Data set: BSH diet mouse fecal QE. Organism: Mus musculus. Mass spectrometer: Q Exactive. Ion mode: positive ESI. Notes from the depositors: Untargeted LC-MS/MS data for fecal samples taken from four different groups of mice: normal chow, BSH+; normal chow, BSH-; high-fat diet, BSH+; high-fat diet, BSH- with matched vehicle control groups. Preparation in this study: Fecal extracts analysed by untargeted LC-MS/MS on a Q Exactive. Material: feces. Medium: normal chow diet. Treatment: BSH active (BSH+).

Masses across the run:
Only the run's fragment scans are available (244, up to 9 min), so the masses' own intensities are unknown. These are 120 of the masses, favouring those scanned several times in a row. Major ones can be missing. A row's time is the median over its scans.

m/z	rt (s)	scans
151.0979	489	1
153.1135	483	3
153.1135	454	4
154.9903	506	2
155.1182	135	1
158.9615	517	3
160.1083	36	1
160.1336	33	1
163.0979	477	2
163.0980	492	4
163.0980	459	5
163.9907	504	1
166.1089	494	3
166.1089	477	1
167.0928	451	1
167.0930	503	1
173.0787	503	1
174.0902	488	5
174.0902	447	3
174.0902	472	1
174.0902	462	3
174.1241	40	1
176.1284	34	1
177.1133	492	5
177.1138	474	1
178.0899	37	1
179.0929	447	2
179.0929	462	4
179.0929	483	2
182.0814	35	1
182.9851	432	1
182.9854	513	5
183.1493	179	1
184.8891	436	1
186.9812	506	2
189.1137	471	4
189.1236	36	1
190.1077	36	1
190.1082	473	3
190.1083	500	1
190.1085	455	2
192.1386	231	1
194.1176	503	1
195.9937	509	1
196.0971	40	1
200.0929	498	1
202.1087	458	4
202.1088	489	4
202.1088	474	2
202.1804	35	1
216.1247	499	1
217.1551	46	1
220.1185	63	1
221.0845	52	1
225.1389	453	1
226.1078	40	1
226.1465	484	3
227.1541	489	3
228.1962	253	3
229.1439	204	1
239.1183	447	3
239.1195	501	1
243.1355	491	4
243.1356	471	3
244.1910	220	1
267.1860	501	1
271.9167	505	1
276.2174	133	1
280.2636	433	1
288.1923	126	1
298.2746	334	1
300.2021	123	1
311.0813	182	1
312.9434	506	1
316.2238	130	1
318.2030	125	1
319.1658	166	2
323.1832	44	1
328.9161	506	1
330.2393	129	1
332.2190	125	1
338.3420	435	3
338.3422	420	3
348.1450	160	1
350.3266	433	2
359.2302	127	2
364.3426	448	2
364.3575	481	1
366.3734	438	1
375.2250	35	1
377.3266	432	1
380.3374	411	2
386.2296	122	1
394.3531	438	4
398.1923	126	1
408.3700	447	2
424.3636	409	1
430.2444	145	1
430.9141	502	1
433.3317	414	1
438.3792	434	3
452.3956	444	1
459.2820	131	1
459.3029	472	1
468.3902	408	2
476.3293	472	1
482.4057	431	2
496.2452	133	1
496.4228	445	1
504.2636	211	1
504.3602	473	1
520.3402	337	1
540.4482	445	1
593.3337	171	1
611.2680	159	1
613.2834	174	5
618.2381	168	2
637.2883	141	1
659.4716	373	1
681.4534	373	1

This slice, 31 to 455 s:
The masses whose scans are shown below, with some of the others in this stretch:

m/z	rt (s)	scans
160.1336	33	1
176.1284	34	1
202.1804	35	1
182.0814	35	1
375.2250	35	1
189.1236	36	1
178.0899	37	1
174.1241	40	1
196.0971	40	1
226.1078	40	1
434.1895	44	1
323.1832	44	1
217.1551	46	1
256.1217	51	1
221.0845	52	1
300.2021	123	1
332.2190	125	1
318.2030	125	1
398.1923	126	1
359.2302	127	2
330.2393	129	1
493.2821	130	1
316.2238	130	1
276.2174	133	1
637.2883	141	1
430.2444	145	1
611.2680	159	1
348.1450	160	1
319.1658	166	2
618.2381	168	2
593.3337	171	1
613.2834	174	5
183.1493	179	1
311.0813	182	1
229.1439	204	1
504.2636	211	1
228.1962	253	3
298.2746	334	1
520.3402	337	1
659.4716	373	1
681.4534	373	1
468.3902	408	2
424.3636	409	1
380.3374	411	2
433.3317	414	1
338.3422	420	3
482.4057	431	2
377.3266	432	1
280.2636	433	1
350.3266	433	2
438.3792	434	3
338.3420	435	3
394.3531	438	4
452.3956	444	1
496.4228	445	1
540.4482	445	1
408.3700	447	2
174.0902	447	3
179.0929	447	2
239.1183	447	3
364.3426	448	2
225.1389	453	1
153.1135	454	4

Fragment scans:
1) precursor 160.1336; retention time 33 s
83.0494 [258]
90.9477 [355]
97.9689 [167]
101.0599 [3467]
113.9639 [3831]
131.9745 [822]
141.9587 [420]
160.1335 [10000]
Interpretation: Best ion formula, uncertain: C8H18NO2+.

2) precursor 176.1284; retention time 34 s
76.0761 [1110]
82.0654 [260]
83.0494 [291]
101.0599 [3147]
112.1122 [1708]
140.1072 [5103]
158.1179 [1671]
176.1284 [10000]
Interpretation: [M+H]+ of C8H17NO3; best candidate, uncertain: 5-(2-hydroxypropylamino)pentanoic acid, CC(O)CNCCCCC(=O)O.
Possible structures for C8H17NO3 [M+H]+ (probability): 5-(2-hydroxypropylamino)pentanoic acid, CC(O)CNCCCCC(=O)O, p=63%; other, p=37%
Peaks: m/z 176.1284 C8H18NO3+ precursor; m/z 158.1179 C8H16NO2+ (loss of H2O); m/z 140.1072 C8H14NO+ (loss of 2 H2O); m/z 112.1122 C7H14N+ (loss of CH2O2 + H2O); m/z 101.0599 C5H9O2+ (loss of C3H9NO); m/z 83.0494 C5H7O+; m/z 82.0654 C5H8N+; m/z 76.0761 C3H10NO+

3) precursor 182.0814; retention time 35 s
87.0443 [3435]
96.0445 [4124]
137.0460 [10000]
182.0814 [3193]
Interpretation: Ion formula C9H12NO3+; adduct and structure open. A better scan would help confirm this.

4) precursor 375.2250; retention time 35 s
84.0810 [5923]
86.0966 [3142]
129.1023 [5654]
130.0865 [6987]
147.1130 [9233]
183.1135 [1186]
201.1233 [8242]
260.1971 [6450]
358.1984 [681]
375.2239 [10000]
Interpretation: [M+H]+ of C16H30N4O6; a weak lead is aspartylisoleucyllysine, CCC(C)C(NC(=O)C(N)CC(=O)O)C(=O)NC(CCCCN)C(=O)O or something close to it. Likely class: Polypeptides.
Possible structures for C16H30N4O6 [M+H]+ (probability): aspartylisoleucyllysine, CCC(C)C(NC(=O)C(N)CC(=O)O)C(=O)NC(CCCCN)C(=O)O, p=6%; aspartylleucyllysine, CC(C)CC(NC(=O)C(N)CC(=O)O)C(=O)NC(CCCCN)C(=O)O, p=4%; other, p=90%
Peaks: m/z 375.2239 C16H31N4O6+ precursor; m/z 358.1984 C16H28N3O6+ (loss of NH3); m/z 260.1971 C12H26N3O3+; m/z 201.1233 C9H17N2O3+; m/z 183.1135 C9H15N2O2+; m/z 147.1130 C6H15N2O2+; m/z 130.0865 C6H12NO2+; m/z 129.1023 C6H13N2O+; m/z 86.0966 C5H12N+; m/z 84.0810 C5H10N+

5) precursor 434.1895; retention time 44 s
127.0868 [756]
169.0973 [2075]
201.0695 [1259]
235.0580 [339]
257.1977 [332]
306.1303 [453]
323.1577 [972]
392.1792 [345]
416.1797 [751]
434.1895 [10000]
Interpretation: C17H32N5O4S2+; most likely C17H31N5O4S2 as [M+H]+. No structure assigned.
Peaks: m/z 434.1895 C17H32N5O4S2+ precursor; m/z 416.1797 C17H30N5O3S2+ (loss of H2O); m/z 392.1792 C15H30N5O3S2+ (loss of C2H2O); m/z 323.1577 C12H27N4O2S2+; m/z 306.1303 C12H24N3O2S2+; m/z 257.1977 C12H25N4O2+; m/z 169.0973 C8H13N2O2+; m/z 127.0868 C6H11N2O+

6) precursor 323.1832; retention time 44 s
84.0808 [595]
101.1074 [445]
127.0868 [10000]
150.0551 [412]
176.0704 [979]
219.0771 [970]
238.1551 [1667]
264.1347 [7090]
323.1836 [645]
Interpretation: Best ion formula, uncertain: C14H23N6O3+.
Peaks: m/z 323.1836 C14H23N6O3+ precursor; m/z 264.1347 C13H18N3O3+ (loss of CH5N3); m/z 238.1551 C12H20N3O2+ (loss of C2H3N3O); m/z 219.0771 C11H11N2O3+; m/z 176.0704 C10H10NO2+; m/z 150.0551 C8H8NO2+; m/z 127.0868 C6H11N2O+; m/z 101.1074 C5H13N2+; m/z 84.0808 C5H10N+

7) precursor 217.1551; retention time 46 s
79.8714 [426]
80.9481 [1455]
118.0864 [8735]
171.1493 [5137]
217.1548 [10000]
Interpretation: C10H21N2O3+; most likely C10H20N2O3 as [M+H]+. No structure assigned.
Possible structures for C10H20N2O3 [M+H]+ (probability): Valylvaline, CC(C)C(N)C(=O)NC(C(=O)O)C(C)C, p=7%; (4-methylmorpholin-2-yl) N-butylcarbamate, CCCCNC(=O)OC1CN(C)CCO1, p=5%; other, p=88%
Peaks: m/z 217.1548 C10H21N2O3+ precursor; m/z 171.1493 C9H19N2O+ (loss of CH2O2); m/z 118.0864 C5H12NO2+ (loss of C5H9NO)

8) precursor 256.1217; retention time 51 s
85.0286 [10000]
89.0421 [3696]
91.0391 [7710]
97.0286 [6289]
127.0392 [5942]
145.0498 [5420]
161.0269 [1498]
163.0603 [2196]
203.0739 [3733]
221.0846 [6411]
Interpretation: [M+NH4]+ of C9H18O5S; best candidate, uncertain: IPTG, CC(C)SC1OC(CO)C(O)C(O)C1O.
Possible structures for C9H18O5S [M+NH4]+ (probability): IPTG, CC(C)SC1OC(CO)C(O)C(O)C1O, p=59%; 2-(hydroxymethyl)-6-propylsulfanyloxane-3,4,5-triol, CCCSC1OC(CO)C(O)C(O)C1O, p=11%; CC(C)SC1OC(C(O)CO)C(O)C1O, p=4%; CCCSC1OC(C(O)CO)C(O)C1O, p=3%; other, p=23%
Peaks: m/z 221.0846 C9H17O4S+ (loss of H2O + NH3); m/z 203.0739 C9H15O3S+ (loss of 2 H2O + NH3); m/z 163.0603 C6H11O5+; m/z 161.0269 C6H9O3S+; m/z 145.0498 C6H9O4+; m/z 127.0392 C6H7O3+; m/z 97.0286 C5H5O2+; m/z 91.0391 C3H7O3+; m/z 89.0421 C4H9S+; m/z 85.0286 C4H5O2+

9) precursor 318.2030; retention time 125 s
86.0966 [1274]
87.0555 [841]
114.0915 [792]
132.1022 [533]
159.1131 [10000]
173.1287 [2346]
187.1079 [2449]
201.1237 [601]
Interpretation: C14H28N3O5+; most likely C14H27N3O5 as [M+H]+. No structure assigned. Likely class: Carboxylic acids and derivatives.
Possible structures for C14H27N3O5 [M+H]+ (probability): Ser-Val-Leu, CC(C)CC(NC(=O)C(NC(=O)C(N)CO)C(C)C)C(=O)O, p=25%; Ser-Val-Ile, CCC(C)C(NC(=O)C(NC(=O)C(N)CO)C(C)C)C(=O)O, p=12%; other, p=63%
Peaks: m/z 201.1237 C9H17N2O3+; m/z 187.1079 C8H15N2O3+; m/z 173.1287 C8H17N2O2+; m/z 159.1131 C7H15N2O2+; m/z 132.1022 C6H14NO2+; m/z 114.0915 C6H12NO+; m/z 87.0555 C3H7N2O+; m/z 86.0966 C5H12N+

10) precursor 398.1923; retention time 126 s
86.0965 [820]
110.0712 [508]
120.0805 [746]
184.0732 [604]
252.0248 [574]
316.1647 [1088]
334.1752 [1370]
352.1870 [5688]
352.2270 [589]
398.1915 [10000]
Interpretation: Best ion formula, uncertain: C18H28N3O7+. A better scan would help confirm this.
Peaks: m/z 398.1915 C18H28N3O7+ precursor; m/z 352.1870 C17H26N3O5+ (loss of CH2O2); m/z 334.1752 C17H24N3O4+ (loss of CH2O2 + H2O); m/z 316.1647 C17H22N3O3+; m/z 120.0805 C8H10N+; m/z 110.0712 C5H8N3+; m/z 86.0965 C5H12N+

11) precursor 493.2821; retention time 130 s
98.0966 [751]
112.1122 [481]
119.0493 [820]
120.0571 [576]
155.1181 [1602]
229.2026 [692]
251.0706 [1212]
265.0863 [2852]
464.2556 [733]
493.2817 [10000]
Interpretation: [M+H]+ of C28H36N4O4; a weak lead is O=C1C2c3cc(ccc3OC2c2ccc(O)cc2)C2CC(O)=NCCCN1CCCCNCCCN2 or something close to it. Likely class: 2-arylbenzofuran flavonoids.
Possible structures for C28H36N4O4 [M+H]+ (probability): O=C1C2c3cc(ccc3OC2c2ccc(O)cc2)C2CC(O)=NCCCN1CCCCNCCCN2, p=35%; O=C1CC2NCCCNCCCCN(CCCN1)C(=O)C=Cc1ccc(O)c(c1)Oc1ccc2cc1, p=12%; O=C1CC2NCCCNCCCCN(CCCN1)C(=O)C1c3c(cccc32)OC1c1ccc(O)cc1, p=11%; O=C1CC2NCCCCNCCCN(CCCN1)C(=O)C1c3cc2ccc3OC1c1ccc(O)cc1, p=6%; other, p=36%
Peaks: m/z 493.2817 C28H37N4O4+ precursor; m/z 464.2556 C27H34N3O4+ (loss of CH3N); m/z 265.0863 C17H13O3+; m/z 251.0706 C16H11O3+; m/z 229.2026 C11H25N4O+; m/z 155.1181 C8H15N2O+; m/z 120.0571 C8H8O+•; m/z 119.0493 C8H7O+; m/z 112.1122 C7H14N+; m/z 98.0966 C6H12N+

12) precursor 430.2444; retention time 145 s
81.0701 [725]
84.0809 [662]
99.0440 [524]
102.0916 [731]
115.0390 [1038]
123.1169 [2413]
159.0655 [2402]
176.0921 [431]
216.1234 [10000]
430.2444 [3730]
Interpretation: Likely COC(=O)CCC(=O)OCCN1C(C)(C)CC(OC(=O)CCC(=O)OC)CC1(C)C (C21H35NO8, [M+H]+). Likely class: Carboxylic acids and derivatives.
Possible structures for C21H35NO8 [M+H]+ (probability): COC(=O)CCC(=O)OCCN1C(C)(C)CC(OC(=O)CCC(=O)OC)CC1(C)C, p=78%; other, p=22%
Peaks: m/z 430.2444 C21H36NO8+ precursor; m/z 216.1234 C10H18NO4+; m/z 176.0921 C7H14NO4+; m/z 159.0655 C7H11O4+ from *CCOC(=O)CCC(=O)OC; m/z 123.1169 C9H15+; m/z 115.0390 C5H7O3+ from *C(=O)CCC(=O)OC; m/z 102.0916 C5H12NO+; m/z 99.0440 C5H7O2+; m/z 84.0809 C5H10N+ tetrahydropyridinium (piperidine type); m/z 81.0701 C6H9+

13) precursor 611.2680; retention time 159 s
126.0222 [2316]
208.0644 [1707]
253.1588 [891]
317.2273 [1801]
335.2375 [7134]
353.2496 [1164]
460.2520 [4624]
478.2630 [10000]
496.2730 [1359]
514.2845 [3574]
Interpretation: C26H47N2O10S2+; most likely C26H43NO10S2 as [M+NH4]+. No structure assigned.

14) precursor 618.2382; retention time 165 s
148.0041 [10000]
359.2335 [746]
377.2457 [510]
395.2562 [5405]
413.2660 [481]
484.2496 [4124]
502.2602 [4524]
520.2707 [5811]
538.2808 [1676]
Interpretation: [M+Na]+ of C26H45NO10S2; a weak lead is 3-Sulfocholyltaurine, CC(CCC(=O)NCCS(=O)(=O)O)C1CCC2C3C(O)CC4CC(OS(=O)(=O)O)CCC4(C)C3CC(O)C12C or something close to it. Likely class: Steroids and steroid derivatives.
Possible structures for C26H45NO10S2 [M+Na]+ (probability): 3-Sulfocholyltaurine, CC(CCC(=O)NCCS(=O)(=O)O)C1CCC2C3C(O)CC4CC(OS(=O)(=O)O)CCC4(C)C3CC(O)C12C, p=14%; CC(CCC(=O)NCCS(=O)(=O)O)C1CCC2C3C(OS(=O)(=O)O)CC4CC(O)CCC4(C)C3CC(O)C12C, p=9%; CC(CCC(=O)NCCS(=O)(=O)O)C1CCC2C3C(OS(=O)(=O)O)C(O)C4CC(O)CCC4(C)C3CCC12C, p=7%; other, p=70%
Peaks: m/z 538.2808 C26H45NNaO7S+ (loss of SO3); m/z 520.2707 C26H43NNaO6S+ (loss of H2O4S); m/z 502.2602 C25H42O8S+•; m/z 484.2496 C25H40O7S+•; m/z 413.2660 C24H38NaO4+

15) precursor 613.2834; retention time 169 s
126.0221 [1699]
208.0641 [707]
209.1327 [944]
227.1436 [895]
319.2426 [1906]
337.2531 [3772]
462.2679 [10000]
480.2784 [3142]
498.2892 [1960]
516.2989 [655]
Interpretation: Ion formula C26H49N2O10S2+; adduct and structure open.

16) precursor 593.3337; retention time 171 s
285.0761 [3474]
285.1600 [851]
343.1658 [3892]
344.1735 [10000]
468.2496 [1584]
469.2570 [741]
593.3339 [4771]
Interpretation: C33H45N4O6+; most likely C33H44N4O6 as [M+H]+. No structure assigned. Likely class: Tetrapyrroles and derivatives.
Possible structures for C33H44N4O6 [M+H]+ (probability): CCC1=C(C)C(Cc2[nH]c(C=C3N=C(CC4NC(=O)C(C)C4CC)C(C)=C3CCC(=O)O)c(CCC(=O)O)c2C)NC1=O (in silico), p=16%; other, p=84%
Peaks: m/z 593.3339 C33H45N4O6+ precursor; m/z 468.2496 C26H34N3O5+; m/z 344.1735 C19H24N2O4+•; m/z 343.1658 C19H23N2O4+; m/z 285.1600 C17H21N2O2+; m/z 285.0761 C16H13O5+

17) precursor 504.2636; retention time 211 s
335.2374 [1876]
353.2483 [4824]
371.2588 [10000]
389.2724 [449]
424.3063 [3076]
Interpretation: Best ion formula, uncertain: C24H42NO8S+.

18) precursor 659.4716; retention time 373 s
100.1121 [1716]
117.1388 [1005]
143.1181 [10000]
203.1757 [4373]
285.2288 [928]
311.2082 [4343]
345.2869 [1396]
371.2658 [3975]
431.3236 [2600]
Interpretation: C32H63N6O8+; most likely C32H62N6O8 as [M+H]+. No structure assigned.
Possible structures for C32H62N6O8 [M+H]+ (probability): CC(C)OC(=O)NCCCCCCNC(=O)N(CCCCCCNC(=O)OC(C)C)C(=O)NCCCCCCNC(=O)OC(C)C (in silico), p=21%; other, p=79%
Peaks: m/z 431.3236 C21H43N4O5+; m/z 371.2658 C18H35N4O4+; m/z 345.2869 C17H37N4O3+; m/z 311.2082 C15H27N4O3+; m/z 285.2288 C14H29N4O2+; m/z 203.1757 C10H23N2O2+; m/z 143.1181 C7H15N2O+; m/z 117.1388 C6H17N2+; m/z 100.1121 C6H14N+

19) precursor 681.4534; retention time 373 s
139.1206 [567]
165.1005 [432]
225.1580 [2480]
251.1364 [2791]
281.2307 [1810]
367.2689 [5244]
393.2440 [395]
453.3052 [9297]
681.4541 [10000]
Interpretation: Appears at about the same time as scan 18, and together they fit one molecule, C32H62N6O8, as [M+H]+ there and [M+Na]+ here. That would make the ion C32H62N6NaO8+.
Peaks: m/z 681.4541 C32H62N6NaO8+ precursor; m/z 393.2440 C13H34N6NaO6+; m/z 225.1580 C10H22N2NaO2+; m/z 165.1005 C7H14N2NaO+; m/z 139.1206 C6H16N2Na+

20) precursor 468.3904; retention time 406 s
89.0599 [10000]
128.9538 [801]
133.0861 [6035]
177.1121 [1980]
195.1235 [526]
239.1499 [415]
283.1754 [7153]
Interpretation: C24H54NO7+; most likely C24H50O7 as [M+NH4]+. No structure assigned. Likely class: Organooxygen compounds.
Possible structures for C24H50O7 [M+NH4]+ (probability): Hexaethylene glycol monododecyl ether, CCCCCCCCCCCCOCCOCCOCCOCCOCCOCCO, p=38%; CCCCCCCCCCC(C)OCCOCCOCCOCCOCCOCCO (in silico), p=5%; other, p=57%
Peaks: m/z 283.1754 C12H27O7+; m/z 239.1499 C10H23O6+; m/z 195.1235 C8H19O5+

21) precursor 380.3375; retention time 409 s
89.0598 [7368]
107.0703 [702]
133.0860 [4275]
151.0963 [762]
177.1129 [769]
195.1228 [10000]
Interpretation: [M+NH4]+ of C20H42O5; a weak lead is 3,6,9,12-Tetraoxatetracosan-1-ol, CCCCCCCCCCCCOCCOCCOCCOCCO or something close to it. Likely class: Organooxygen compounds.
Peaks: m/z 195.1228 C8H19O5+; m/z 151.0963 C6H15O4+; m/z 107.0703 C4H11O3+

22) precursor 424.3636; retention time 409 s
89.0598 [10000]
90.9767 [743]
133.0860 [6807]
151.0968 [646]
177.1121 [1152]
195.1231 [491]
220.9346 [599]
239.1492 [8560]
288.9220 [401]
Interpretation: [M+NH4]+ of C22H46O6; probably Laureth-5, CCCCCCCCCCCCOCCOCCOCCOCCOCCO or a near isomer. Likely class: Organooxygen compounds.
Possible structures for C22H46O6 [M+NH4]+ (probability): Laureth-5, CCCCCCCCCCCCOCCOCCOCCOCCOCCO, p=49%; CCCCCCCCCCC(C)OCCOCCOCCOCCOCCO, p=17%; CCCCCCCCCC(CC)OCCOCCOCCOCCOCCO, p=9%; CCCCCCCC(CCCC)OCCOCCOCCOCCOCCO, p=4%; other, p=21%
Peaks: m/z 239.1492 C10H23O6+; m/z 195.1231 C8H19O5+; m/z 151.0968 C6H15O4+

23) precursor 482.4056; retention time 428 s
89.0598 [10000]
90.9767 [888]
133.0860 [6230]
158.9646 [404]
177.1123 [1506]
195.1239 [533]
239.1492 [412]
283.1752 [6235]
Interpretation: C25H56NO7+; most likely C25H52O7 as [M+NH4]+. No structure assigned. Likely class: Organooxygen compounds.
Possible structures for C25H52O7 [M+NH4]+ (probability): CCCCCCCCCCCCCOCCOCCOCCOCCOCCOCCO, p=27%; CCCCCCCCCCCC(C)OCCOCCOCCOCCOCCOCCO (in silico), p=8%; other, p=65%
Peaks: m/z 283.1752 C12H27O7+; m/z 239.1492 C10H23O6+; m/z 195.1239 C8H19O5+

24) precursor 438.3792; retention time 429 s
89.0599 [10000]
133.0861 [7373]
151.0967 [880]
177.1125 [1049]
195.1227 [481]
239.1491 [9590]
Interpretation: C23H52NO6+; most likely C23H48O6 as [M+NH4]+. No structure assigned. Likely class: Organooxygen compounds.
Possible structures for C23H48O6 [M+NH4]+ (probability): 2-[2-[2-[2-(2-tridecoxyethoxy)ethoxy]ethoxy]ethoxy]ethanol, CCCCCCCCCCCCCOCCOCCOCCOCCOCCO, p=20%; CCCCCCCCCCCC(C)OCCOCCOCCOCCOCCO (in silico), p=11%; other, p=69%
Peaks: m/z 239.1491 C10H23O6+; m/z 195.1227 C8H19O5+; m/z 151.0967 C6H15O4+

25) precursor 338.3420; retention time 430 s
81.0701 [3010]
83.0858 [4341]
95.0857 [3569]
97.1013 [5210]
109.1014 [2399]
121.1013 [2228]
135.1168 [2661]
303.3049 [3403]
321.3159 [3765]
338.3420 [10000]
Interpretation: C22H44NO+; most likely C22H43NO as [M+H]+. No structure assigned. Likely class: Fatty Acyls.
Peaks: m/z 338.3420 C22H44NO+ precursor; m/z 321.3159 C22H41O+ (loss of NH3); m/z 303.3049 C22H39+ (loss of H2O + NH3); m/z 135.1168 C10H15+; m/z 121.1013 C9H13+; m/z 109.1014 C8H13+; m/z 97.1013 C7H13+; m/z 95.0857 C7H11+; m/z 83.0858 C6H11+; m/z 81.0701 C6H9+

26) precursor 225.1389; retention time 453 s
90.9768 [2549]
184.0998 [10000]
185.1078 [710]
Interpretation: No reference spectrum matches. Ranked ion formulas (unconfirmed): C15H17N2+, score 0.90. Top candidate: [M+H]+ of C15H16N2.

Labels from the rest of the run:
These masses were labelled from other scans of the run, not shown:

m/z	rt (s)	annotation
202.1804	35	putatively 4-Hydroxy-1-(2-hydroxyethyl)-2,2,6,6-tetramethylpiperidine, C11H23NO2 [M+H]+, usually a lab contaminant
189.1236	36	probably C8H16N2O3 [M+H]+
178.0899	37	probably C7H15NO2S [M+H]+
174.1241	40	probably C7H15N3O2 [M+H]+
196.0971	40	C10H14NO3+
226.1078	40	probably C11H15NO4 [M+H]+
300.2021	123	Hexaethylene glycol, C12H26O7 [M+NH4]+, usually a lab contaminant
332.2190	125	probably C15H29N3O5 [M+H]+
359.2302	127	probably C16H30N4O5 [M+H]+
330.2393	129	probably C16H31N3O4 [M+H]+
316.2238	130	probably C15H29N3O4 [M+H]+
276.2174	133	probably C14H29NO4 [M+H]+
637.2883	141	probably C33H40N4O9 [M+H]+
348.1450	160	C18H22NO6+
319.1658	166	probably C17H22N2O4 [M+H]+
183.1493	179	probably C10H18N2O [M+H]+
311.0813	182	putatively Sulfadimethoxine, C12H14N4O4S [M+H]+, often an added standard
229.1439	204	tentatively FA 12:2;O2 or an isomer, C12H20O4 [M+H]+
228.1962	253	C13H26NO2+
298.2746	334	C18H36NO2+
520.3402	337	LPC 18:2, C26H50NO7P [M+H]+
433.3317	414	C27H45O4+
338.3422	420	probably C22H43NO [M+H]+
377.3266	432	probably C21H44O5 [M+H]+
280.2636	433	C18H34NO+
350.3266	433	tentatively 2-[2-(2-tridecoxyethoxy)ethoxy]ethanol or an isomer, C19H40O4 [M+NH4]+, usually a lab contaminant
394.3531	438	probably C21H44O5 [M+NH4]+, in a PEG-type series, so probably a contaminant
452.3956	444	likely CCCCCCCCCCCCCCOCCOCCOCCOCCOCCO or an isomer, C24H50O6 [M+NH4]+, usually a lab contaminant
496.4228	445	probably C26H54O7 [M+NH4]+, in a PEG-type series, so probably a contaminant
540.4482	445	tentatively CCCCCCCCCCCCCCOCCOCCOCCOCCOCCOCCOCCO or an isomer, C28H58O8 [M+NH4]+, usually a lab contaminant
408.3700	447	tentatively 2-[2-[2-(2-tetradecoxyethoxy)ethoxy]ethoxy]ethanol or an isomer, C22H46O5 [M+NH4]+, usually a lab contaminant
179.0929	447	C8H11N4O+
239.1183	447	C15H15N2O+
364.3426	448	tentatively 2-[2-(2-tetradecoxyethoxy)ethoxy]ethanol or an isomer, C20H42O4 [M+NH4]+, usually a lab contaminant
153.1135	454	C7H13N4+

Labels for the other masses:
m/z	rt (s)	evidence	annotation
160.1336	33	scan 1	tentatively C8H18NO2+
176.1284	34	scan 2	tentatively 5-(2-hydroxypropylamino)pentanoic acid, C8H17NO3 [M+H]+
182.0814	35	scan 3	probably C9H12NO3+
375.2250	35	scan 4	tentatively aspartylisoleucyllysine or an isomer, C16H30N4O6 [M+H]+
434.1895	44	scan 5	probably C17H31N5O4S2 [M+H]+
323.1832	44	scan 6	tentatively C14H23N6O3+
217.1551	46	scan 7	probably C10H20N2O3 [M+H]+
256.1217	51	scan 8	tentatively IPTG, C9H18O5S [M+NH4]+, usually a lab contaminant
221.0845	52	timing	probably [M+H-H2O]+ of the molecule that gives 256.1217 (tentatively IPTG), usually a lab contaminant
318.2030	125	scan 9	probably C14H27N3O5 [M+H]+
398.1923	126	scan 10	tentatively C18H28N3O7+
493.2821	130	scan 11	tentatively O=C1C2c3cc(ccc3OC2c2ccc(O)cc2)C2CC(O)=NCCCN1CCCCNCCCN2 or an isomer, C28H36N4O4 [M+H]+
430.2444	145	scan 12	likely COC(=O)CCC(=O)OCCN1C(C)(C)CC(OC(=O)CCC(=O)OC)CC1(C)C, C21H35NO8 [M+H]+, usually a lab contaminant
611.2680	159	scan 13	probably C26H43NO10S2 [M+NH4]+
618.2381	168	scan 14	tentatively 3-Sulfocholyltaurine or an isomer, C26H45NO10S2 [M+Na]+
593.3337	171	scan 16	probably C33H44N4O6 [M+H]+
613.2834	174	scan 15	probably C26H49N2O10S2+
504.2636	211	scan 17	tentatively C24H42NO8S+
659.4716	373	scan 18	probably C32H62N6O8 [M+H]+
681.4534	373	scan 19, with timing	probably [M+Na]+ of the molecule that gives 659.4716 (C32H62N6O8)
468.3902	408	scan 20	probably C24H50O7 [M+NH4]+
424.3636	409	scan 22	likely Laureth-5 or an isomer, C22H46O6 [M+NH4]+, usually a lab contaminant
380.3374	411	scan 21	tentatively 3,6,9,12-Tetraoxatetracosan-1-ol or an isomer, C20H42O5 [M+NH4]+, usually a lab contaminant
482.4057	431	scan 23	probably C25H52O7 [M+NH4]+, in a PEG-type series, so probably a contaminant
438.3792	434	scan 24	probably C23H48O6 [M+NH4]+, in a PEG-type series, so probably a contaminant
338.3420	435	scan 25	probably C22H43NO [M+H]+
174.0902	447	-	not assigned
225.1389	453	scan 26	not assigned

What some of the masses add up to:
- At 51 s, 2 masses probably come from one molecule, tentatively IPTG (C9H18O5S), usually a lab contaminant: 256.1217 [M+NH4]+ and 221.0845 [M+H-H2O]+.
- At 373 s, 2 masses probably come from one molecule, C32H62N6O8: 659.4716 [M+H]+ and 681.4534 [M+Na]+.